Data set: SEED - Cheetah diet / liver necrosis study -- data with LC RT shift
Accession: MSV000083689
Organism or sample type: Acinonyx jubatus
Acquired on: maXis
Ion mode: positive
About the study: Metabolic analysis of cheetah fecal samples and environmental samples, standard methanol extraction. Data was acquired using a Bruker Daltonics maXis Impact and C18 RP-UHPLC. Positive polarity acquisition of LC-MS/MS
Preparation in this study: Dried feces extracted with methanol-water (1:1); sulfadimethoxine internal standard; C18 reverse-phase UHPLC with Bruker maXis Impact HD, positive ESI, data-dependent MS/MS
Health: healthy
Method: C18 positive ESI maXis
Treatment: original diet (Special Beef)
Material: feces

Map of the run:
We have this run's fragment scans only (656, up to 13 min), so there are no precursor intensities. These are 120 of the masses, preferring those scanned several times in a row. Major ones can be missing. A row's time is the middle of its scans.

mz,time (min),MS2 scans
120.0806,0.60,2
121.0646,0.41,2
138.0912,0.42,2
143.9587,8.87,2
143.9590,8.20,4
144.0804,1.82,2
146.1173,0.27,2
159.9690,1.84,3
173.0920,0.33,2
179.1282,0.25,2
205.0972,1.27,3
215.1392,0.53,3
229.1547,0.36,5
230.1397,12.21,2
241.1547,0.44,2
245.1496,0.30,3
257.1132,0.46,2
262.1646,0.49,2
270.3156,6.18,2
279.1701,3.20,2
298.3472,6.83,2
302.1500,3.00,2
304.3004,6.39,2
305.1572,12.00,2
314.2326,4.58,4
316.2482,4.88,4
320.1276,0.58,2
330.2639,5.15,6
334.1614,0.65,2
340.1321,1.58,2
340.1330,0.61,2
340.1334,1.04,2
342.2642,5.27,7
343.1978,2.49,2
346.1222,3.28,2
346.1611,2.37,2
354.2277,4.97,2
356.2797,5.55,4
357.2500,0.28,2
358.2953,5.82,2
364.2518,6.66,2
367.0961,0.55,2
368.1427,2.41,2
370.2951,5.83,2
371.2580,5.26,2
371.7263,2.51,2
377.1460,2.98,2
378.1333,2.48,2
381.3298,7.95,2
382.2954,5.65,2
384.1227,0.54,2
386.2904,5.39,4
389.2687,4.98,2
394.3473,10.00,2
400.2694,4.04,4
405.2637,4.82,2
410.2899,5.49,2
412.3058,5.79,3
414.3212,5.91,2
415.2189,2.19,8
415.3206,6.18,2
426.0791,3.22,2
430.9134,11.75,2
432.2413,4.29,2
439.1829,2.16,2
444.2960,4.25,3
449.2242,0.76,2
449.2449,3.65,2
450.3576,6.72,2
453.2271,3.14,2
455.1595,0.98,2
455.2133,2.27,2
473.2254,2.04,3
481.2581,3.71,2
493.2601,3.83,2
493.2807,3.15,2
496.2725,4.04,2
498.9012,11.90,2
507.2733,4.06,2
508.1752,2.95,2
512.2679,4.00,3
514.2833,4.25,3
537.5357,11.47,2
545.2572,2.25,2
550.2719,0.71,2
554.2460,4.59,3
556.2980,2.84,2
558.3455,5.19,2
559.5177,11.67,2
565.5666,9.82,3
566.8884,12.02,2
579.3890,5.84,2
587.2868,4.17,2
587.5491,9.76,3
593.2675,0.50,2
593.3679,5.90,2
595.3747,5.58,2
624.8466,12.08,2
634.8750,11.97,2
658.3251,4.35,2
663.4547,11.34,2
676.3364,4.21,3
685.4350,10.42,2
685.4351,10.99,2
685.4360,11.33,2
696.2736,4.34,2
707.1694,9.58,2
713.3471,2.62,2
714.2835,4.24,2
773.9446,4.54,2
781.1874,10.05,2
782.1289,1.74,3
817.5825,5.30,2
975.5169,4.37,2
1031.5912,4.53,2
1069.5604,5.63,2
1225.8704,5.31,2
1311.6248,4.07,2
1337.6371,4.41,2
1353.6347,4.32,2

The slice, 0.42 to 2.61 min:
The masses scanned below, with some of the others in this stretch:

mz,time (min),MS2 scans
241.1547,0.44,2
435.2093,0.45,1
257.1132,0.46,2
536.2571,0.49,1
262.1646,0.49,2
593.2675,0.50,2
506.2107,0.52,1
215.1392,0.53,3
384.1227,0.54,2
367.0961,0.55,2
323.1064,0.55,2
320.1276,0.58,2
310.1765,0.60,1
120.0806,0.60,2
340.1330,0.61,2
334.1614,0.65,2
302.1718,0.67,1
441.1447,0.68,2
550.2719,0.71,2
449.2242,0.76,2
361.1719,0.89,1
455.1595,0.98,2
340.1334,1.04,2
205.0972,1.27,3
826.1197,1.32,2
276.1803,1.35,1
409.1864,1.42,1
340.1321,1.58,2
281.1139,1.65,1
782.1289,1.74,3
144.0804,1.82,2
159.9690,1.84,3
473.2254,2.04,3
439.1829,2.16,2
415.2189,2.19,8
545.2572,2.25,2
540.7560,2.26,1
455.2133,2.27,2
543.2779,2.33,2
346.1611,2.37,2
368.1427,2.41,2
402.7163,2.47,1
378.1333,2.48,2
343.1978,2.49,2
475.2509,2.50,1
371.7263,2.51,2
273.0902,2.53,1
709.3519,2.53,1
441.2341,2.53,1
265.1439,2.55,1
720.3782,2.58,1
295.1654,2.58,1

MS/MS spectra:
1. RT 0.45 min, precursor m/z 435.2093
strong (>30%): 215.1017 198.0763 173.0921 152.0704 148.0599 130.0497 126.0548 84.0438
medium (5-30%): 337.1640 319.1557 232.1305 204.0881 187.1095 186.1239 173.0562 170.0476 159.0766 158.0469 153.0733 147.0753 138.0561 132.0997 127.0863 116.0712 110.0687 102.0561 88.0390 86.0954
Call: Losses from the precursor: C8H13NO5 to 232.1305. Small ions: 173.0921 C7H13N2O3+, 159.0766 C6H11N2O3+, 152.0704 C8H10NO2+, 130.0497 C5H8NO3+, 127.0863 C6H11N2O+, 126.0548 C6H8NO2+, 88.0390 C3H6NO2+, 84.0438 C4H6NO+.

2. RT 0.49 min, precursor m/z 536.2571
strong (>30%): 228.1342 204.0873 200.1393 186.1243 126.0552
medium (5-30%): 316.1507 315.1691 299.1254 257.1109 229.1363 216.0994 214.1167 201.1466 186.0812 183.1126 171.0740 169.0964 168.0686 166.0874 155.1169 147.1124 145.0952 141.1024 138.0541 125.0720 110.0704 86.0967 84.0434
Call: Small ions: 147.1124 C6H15N2O2+, 141.1024 C7H13N2O+, 126.0552 C6H8NO2+, 86.0967 C5H12N+.

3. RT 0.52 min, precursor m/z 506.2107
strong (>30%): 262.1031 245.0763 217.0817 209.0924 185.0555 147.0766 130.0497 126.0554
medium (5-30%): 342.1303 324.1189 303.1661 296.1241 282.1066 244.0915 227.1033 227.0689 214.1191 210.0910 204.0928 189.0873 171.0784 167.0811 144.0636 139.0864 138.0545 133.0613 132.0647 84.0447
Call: Small ions: 167.0811 C8H11N2O2+, 147.0766 C5H11N2O3+, 139.0864 C7H11N2O+, 138.0545 C7H8NO2+, 130.0497 C5H8NO3+, 126.0554 C6H8NO2+, 84.0447 C4H6NO+.

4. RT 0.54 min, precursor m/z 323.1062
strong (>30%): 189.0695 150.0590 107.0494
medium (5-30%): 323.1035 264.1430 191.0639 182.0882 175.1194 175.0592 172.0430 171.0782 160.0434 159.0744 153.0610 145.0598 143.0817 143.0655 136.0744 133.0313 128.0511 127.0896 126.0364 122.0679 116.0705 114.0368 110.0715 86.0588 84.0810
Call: Ion C15H19N2O4S+, likely [M+H]+ of C15H18N2O4S; structure open. This scan alone may not settle the call. Confidence 0.91.
Peaks: 84.0810 = C5H10N+; 107.0494 = C7H7O+; 114.0368 = C5H8NS+; 116.0705 = C5H10NO2+; 126.0364 = C6H8NS+; 133.0313 = C5H9O2S+; 143.0817 = C6H11N2O2+; 145.0598 = C5H9N2O3+; 150.0590 = C5H12NO2S+; 153.0610 = C8H11NS+•; 160.0434 = C6H10NO2S+; 172.0430 = C7H10NO2S+; 189.0695 = C7H13N2O2S+; 191.0639 = C10H11N2S+; 323.1035 = C15H19N2O4S+ precursor

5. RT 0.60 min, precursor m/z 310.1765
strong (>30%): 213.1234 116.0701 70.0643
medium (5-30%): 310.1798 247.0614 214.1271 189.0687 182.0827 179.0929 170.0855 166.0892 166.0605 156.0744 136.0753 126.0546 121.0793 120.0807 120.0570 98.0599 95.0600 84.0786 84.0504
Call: Tentative composition C15H24N3O4+. This spectrum alone may not be enough to confirm it. Confidence 0.73.
Peaks: 70.0643 = C4H8N+; 95.0600 = C5H7N2+; 98.0599 = C5H8NO+; 116.0701 = C5H10NO2+; 120.0807 = C8H10N+; 126.0546 = C6H8NO2+; 136.0753 = C8H10NO+; 166.0605 = C7H8N3O2+; 213.1234 = C10H17N2O3+ loss of C5H7NO
Possible structures for C15H23N3O4 [M+H]+ (probability): Pro-Pro-Pro, O=C(O)C1CCCN1C(=O)C1CCCN1C(=O)C1CCCN1 (0.44); something else (0.56)

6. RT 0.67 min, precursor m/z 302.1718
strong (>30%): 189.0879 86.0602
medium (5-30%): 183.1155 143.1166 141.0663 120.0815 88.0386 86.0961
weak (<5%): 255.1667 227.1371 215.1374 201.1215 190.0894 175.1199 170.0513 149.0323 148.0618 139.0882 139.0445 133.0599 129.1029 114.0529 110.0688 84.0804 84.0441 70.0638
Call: Small ions: 141.0663 C6H9N2O2+, 88.0386 C3H6NO2+, 86.0961 C5H12N+, 86.0602 C4H8NO+.

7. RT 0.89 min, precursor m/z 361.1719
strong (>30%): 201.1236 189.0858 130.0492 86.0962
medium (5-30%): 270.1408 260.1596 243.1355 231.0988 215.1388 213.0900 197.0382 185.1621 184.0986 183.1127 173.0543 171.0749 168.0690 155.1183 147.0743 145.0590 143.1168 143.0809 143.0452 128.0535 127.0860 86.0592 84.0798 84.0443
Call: Small ions: 155.1183 C8H15N2O+, 143.0809 C6H11N2O2+, 143.0452 C5H7N2O3+, 130.0492 C5H8NO3+, 86.0962 C5H12N+, 84.0443 C4H6NO+.

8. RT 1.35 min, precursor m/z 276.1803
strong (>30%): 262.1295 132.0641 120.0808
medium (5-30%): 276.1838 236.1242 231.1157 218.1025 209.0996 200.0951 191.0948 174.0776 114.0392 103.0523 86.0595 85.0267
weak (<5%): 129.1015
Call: Small ions: 86.0595 C4H8NO+.

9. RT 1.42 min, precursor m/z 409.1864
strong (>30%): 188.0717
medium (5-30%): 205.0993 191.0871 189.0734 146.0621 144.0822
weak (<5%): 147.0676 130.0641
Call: Tentative composition C22H25N4O4+. This ion alone may not settle the call.

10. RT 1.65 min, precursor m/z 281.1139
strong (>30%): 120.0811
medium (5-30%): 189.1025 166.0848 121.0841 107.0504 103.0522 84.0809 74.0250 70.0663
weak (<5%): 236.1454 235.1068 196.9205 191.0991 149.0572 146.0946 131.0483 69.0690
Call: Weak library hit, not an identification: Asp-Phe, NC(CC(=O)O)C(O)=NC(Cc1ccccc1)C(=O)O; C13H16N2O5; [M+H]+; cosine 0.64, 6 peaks. Ranked ion formulas (unconfirmed): C13H17N2O5+ 0.37. Small ions: 120.0811 C8H10N+, 84.0809 C5H10N+.

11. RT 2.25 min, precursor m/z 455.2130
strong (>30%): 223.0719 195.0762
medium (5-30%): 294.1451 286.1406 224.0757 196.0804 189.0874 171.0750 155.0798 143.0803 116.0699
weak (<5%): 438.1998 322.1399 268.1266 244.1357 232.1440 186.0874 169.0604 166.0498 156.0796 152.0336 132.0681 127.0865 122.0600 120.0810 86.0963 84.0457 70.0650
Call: Tentative composition C20H31N4O8+. This spectrum alone may not be enough to confirm it. Confidence 0.63.
Peaks: 86.0963 = C5H12N+; 116.0699 = C5H10NO2+; 120.0810 = C8H10N+; 169.0604 = C7H9N2O3+; 186.0874 = C7H12N3O3+; 189.0874 = C7H13N2O4+; 195.0762 = C9H11N2O3+; 223.0719 = C10H11N2O4+; 294.1451 = C14H20N3O4+

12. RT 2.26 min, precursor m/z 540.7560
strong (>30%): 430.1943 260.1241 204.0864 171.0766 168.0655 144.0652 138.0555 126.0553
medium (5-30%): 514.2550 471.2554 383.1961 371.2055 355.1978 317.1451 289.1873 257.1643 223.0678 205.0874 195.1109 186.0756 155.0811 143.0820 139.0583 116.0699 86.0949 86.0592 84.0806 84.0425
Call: Small ions: 171.0766 C7H11N2O3+, 168.0655 C8H10NO3+, 155.0811 C7H11N2O2+, 144.0652 C6H10NO3+, 143.0820 C6H11N2O2+, 138.0555 C7H8NO2+, 126.0553 C6H8NO2+, 116.0699 C5H10NO2+, 84.0806 C5H10N+.

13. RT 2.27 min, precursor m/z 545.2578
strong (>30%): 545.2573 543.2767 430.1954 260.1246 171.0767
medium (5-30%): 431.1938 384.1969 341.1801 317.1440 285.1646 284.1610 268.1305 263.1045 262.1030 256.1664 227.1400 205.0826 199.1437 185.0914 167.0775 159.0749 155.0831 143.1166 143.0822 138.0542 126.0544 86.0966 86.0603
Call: Tentative composition C22H37N6O10+. This scan alone may not settle the call. Confidence 0.56.
Peaks: 86.0603 = C4H8NO+; 86.0966 = C5H12N+; 126.0544 = C6H8NO2+; 138.0542 = C7H8NO2+; 143.0822 = C6H11N2O2+; 171.0767 = C7H11N2O3+; 185.0914 = C8H13N2O3+; 199.1437 = C10H19N2O2+; 260.1246 = C10H18N3O5+; 262.1030 = C9H16N3O6+; 263.1045 = C14H11N6+; 284.1610 = C13H22N3O4+; 341.1801 = C14H29O9+; 384.1969 = C14H30N3O9+; 431.1938 = C21H27N4O6+; 545.2573 = C22H37N6O10+ precursor

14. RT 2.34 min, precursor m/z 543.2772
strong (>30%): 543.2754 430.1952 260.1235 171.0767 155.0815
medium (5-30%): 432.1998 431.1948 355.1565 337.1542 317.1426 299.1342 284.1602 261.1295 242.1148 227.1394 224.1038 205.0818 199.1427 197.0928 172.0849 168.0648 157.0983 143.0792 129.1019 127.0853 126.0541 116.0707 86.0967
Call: Tentative composition C23H39N6O9+. This ion alone may not settle the call. Confidence 0.58.
Peaks: 86.0967 = C5H12N+; 116.0707 = C5H10NO2+; 126.0541 = C6H8NO2+; 129.1019 = C6H13N2O+; 155.0815 = C7H11N2O2+; 168.0648 = C8H10NO3+; 171.0767 = C7H11N2O3+; 197.0928 = C9H13N2O3+; 205.0818 = C7H13N2O5+; 224.1038 = C12H16O4+•; 227.1394 = C11H19N2O3+; 242.1148 = C12H18O5+•; 260.1235 = C10H18N3O5+; 284.1602 = C13H22N3O4+; 337.1542 = C20H21N2O3+; 355.1565 = C10H23N6O8+; 543.2754 = C23H39N6O9+ precursor

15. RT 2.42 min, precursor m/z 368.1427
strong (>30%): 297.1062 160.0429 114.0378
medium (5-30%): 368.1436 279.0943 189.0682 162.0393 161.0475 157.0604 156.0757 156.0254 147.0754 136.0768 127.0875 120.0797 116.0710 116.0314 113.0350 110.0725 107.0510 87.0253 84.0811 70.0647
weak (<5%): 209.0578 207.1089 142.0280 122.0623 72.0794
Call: Ion C14H23N3NaO7+, likely [M+Na]+ of C14H23N3O7; structure open. Confidence 0.90. Likely class: Polypeptides. This ion alone may not settle the call.
Peaks: 70.0647 = C4H8N+; 84.0811 = C5H10N+; 113.0350 = C4H5N2O2+; 116.0314 = C2H7NNaO3+; 116.0710 = C5H10NO2+; 120.0797 = C8H10N+; 127.0875 = C6H11N2O+; 147.0754 = C5H11N2O3+; 157.0604 = C6H9N2O3+; 162.0393 = C5H8NO5+; 279.0943 = C11H16N2NaO5+ loss of C3H7NO2; 297.1062 = C11H18N2NaO6+ loss of C3H5NO; 368.1436 = C14H23N3NaO7+ precursor

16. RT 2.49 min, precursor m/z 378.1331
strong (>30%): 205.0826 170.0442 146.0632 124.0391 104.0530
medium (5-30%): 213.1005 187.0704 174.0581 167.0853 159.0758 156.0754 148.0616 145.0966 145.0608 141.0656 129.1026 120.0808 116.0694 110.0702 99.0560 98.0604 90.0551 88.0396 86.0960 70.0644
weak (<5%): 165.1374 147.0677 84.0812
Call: Ranked ion formulas (unconfirmed): C14H24N3O7S+ 0.29. Small ions: 159.0758 C6H11N2O3+, 148.0616 C6H6N5+, 145.0966 C6H13N2O2+, 145.0608 C5H9N2O3+, 141.0656 C6H9N2O2+, 129.1026 C6H13N2O+, 124.0391 C6H6NO2+, 120.0808 C8H10N+, 98.0604 C5H8NO+, 90.0551 C3H8NO2+, 88.0396 C3H6NO2+, 86.0960 C5H12N+.

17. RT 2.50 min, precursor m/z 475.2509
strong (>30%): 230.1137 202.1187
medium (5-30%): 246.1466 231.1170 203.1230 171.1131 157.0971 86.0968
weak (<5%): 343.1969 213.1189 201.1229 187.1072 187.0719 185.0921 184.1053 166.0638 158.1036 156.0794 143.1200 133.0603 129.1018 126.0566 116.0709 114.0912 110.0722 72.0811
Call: Tentative composition C19H35N6O8+. Confidence 0.54.
Peaks: 86.0968 = C5H12N+; 157.0971 = C7H13N2O2+; 171.1131 = C8H15N2O2+; 185.0921 = C8H13N2O3+; 202.1187 = C8H16N3O3+; 230.1137 = C9H16N3O4+

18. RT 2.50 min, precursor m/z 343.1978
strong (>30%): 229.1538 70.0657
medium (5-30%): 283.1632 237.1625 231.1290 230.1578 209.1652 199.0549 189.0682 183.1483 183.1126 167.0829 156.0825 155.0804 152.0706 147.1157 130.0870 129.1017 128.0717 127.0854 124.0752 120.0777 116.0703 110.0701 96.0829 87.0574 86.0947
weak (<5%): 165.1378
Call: Tentative composition C15H27N4O5+. Confidence 0.56.
Peaks: 70.0657 = C4H8N+; 116.0703 = C5H10NO2+; 124.0752 = C7H10NO+; 129.1017 = C6H13N2O+; 130.0870 = C6H12NO2+; 147.1157 = C11H15+; 152.0706 = C8H10NO2+; 155.0804 = C7H11N2O2+; 165.1378 = C10H17N2+; 183.1126 = C9H15N2O2+; 183.1483 = C10H19N2O+; 209.1652 = C12H21N2O+; 229.1538 = C11H21N2O3+
Possible structures for C15H26N4O5 [M+H]+ (probability): Asn-Pro-Ile, CCC(C)C(NC(=O)C1CCCN1C(=O)C(N)CC(N)=O)C(=O)O (0.15); Asn-Ile-Pro, CCC(C)C(NC(=O)C(N)CC(N)=O)C(=O)N1CCCC1C(=O)O (0.03); something else (0.82)

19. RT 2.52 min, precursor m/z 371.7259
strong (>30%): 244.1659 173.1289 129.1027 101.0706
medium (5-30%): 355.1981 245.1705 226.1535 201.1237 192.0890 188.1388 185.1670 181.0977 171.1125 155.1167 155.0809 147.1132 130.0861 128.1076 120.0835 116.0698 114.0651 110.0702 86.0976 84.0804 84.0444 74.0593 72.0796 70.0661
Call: Small ions: 171.1125 C8H15N2O2+, 147.1132 C6H15N2O2+, 130.0861 C6H12NO2+, 129.1027 C6H13N2O+, 101.0706 C4H9N2O+, 84.0804 C5H10N+, 84.0444 C4H6NO+.

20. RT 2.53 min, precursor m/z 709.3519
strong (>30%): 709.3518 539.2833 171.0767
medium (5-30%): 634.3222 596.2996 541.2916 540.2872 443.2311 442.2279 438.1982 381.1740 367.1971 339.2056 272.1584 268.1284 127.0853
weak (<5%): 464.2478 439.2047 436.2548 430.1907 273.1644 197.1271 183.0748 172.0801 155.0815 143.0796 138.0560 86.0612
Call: Tentative composition C31H49N8O11+. Confidence 0.67.
Peaks: 155.0815 = C7H11N2O2+; 171.0767 = C7H11N2O3+; 268.1284 = C12H18N3O4+; 339.2056 = C21H27N2O2+

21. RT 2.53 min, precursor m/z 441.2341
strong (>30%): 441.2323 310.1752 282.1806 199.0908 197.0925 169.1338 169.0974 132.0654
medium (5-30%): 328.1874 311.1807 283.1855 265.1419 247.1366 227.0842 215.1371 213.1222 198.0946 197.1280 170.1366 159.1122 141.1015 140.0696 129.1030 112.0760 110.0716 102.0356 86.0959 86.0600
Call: Tentative composition C20H33N4O7+. This scan alone may not settle the call. Confidence 0.71.
Peaks: 86.0600 = C4H8NO+; 86.0959 = C5H12N+; 110.0716 = C5H8N3+; 112.0760 = C6H10NO+; 129.1030 = C6H13N2O+; 132.0654 = C5H10NO3+; 140.0696 = C7H10NO2+; 141.1015 = C7H13N2O+; 159.1122 = C7H15N2O2+; 169.0974 = C8H13N2O2+; 169.1338 = C9H17N2O+; 197.0925 = C9H13N2O3+; 197.1280 = C10H17N2O2+; 213.1222 = C10H17N2O3+; 282.1806 = C14H24N3O3+; 310.1752 = C15H24N3O4+; 328.1874 = C15H26N3O5+; 441.2323 = C20H33N4O7+ precursor
Possible structures for C20H32N4O7 [M+H]+ (probability): CC(C)C(NC(=O)C1CCCN1C(=O)C1CCCN1C(=O)C(N)CCC(=O)O)C(=O)O (in silico) (0.12); something else (0.88)

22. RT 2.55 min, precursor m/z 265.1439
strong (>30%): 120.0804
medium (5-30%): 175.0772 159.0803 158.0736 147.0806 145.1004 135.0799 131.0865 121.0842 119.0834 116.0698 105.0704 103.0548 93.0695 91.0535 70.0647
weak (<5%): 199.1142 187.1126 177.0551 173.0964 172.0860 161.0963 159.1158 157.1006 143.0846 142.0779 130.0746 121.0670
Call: Small ions: 120.0804 C8H10N+, 105.0704 C8H9+, 103.0548 C8H7+, 93.0695 C7H9+, 70.0647 C4H8N+.

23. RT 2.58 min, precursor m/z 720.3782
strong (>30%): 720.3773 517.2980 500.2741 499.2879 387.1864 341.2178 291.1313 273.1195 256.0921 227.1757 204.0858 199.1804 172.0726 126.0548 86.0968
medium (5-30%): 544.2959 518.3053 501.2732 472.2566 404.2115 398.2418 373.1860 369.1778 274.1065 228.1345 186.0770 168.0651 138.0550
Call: Ion C30H54N7O13+, likely [M+H]+ of C30H53N7O13; structure open. Confidence 0.88. Likely class: Polypeptides.
Peaks: 86.0968 = C5H12N+; 126.0548 = C6H8NO2+; 138.0550 = C7H8NO2+; 168.0651 = C8H10NO3+; 186.0770 = C9H8N5+; 199.1804 = C11H23N2O+; 204.0858 = C8H14NO5+; 227.1757 = C12H23N2O2+; 228.1345 = C10H18N3O3+; 256.0921 = C10H14N3O5+; 273.1195 = C10H17N4O5+; 274.1065 = C15H16NO4+; 398.2418 = C20H34N2O6+•; 404.2115 = C15H34NO11+; 500.2741 = C27H38N3O6+; 517.2980 = C22H41N6O8+; 720.3773 = C30H54N7O13+ precursor

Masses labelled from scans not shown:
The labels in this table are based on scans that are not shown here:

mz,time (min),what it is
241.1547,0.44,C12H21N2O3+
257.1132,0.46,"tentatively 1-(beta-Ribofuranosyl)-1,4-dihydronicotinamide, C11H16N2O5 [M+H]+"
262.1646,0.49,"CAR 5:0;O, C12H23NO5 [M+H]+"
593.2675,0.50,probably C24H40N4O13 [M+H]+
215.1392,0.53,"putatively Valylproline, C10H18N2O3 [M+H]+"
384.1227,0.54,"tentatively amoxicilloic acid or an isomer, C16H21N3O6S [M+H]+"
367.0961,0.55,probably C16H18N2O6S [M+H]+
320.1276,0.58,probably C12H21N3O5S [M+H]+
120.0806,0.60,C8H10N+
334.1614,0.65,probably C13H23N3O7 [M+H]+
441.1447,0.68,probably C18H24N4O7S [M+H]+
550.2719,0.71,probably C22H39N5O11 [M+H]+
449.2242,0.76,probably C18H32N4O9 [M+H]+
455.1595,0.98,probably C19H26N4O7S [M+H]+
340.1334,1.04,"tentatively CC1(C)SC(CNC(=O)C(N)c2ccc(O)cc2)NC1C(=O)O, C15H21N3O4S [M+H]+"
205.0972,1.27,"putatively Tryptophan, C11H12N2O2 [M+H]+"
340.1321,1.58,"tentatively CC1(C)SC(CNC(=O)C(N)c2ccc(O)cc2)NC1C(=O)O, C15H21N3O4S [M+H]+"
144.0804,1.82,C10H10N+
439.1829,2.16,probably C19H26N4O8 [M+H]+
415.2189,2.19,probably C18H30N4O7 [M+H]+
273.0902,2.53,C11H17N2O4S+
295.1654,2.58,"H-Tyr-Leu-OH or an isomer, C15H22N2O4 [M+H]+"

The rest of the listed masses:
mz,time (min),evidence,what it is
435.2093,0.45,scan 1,unlabelled
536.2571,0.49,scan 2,unlabelled
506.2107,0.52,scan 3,unlabelled
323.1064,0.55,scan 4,probably C15H18N2O4S [M+H]+
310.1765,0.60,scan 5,tentatively C15H24N3O4+
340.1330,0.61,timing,probably [M+NH4]+ of the molecule that gives 323.1064 (C15H18N2O4S)
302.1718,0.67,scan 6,unlabelled
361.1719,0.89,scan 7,unlabelled
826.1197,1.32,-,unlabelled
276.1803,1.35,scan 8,unlabelled
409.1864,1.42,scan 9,tentatively C22H25N4O4+
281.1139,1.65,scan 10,unlabelled
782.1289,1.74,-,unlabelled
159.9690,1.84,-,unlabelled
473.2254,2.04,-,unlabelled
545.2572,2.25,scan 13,tentatively C22H37N6O10+
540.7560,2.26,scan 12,unlabelled
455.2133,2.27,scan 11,tentatively C20H31N4O8+
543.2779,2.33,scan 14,tentatively C23H39N6O9+
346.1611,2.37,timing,probably [M+H]+ of the molecule that gives 368.1427 (C14H23N3O7)
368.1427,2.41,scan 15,probably C14H23N3O7 [M+Na]+
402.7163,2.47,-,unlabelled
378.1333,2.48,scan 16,unlabelled
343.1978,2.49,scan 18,tentatively C15H27N4O5+
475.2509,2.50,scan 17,tentatively C19H35N6O8+
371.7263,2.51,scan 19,unlabelled
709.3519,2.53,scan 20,tentatively C31H49N8O11+
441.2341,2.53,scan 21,tentatively C20H33N4O7+
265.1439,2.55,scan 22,unlabelled
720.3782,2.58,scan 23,probably C30H53N7O13 [M+H]+

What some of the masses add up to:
- At 0.55 min, 2 masses probably come from one molecule, C15H18N2O4S: 323.1064 [M+H]+ and 340.1330 [M+NH4]+.
- At 2.41 min, 2 masses probably come from one molecule, C14H23N3O7: 368.1427 [M+Na]+ and 346.1611 [M+H]+.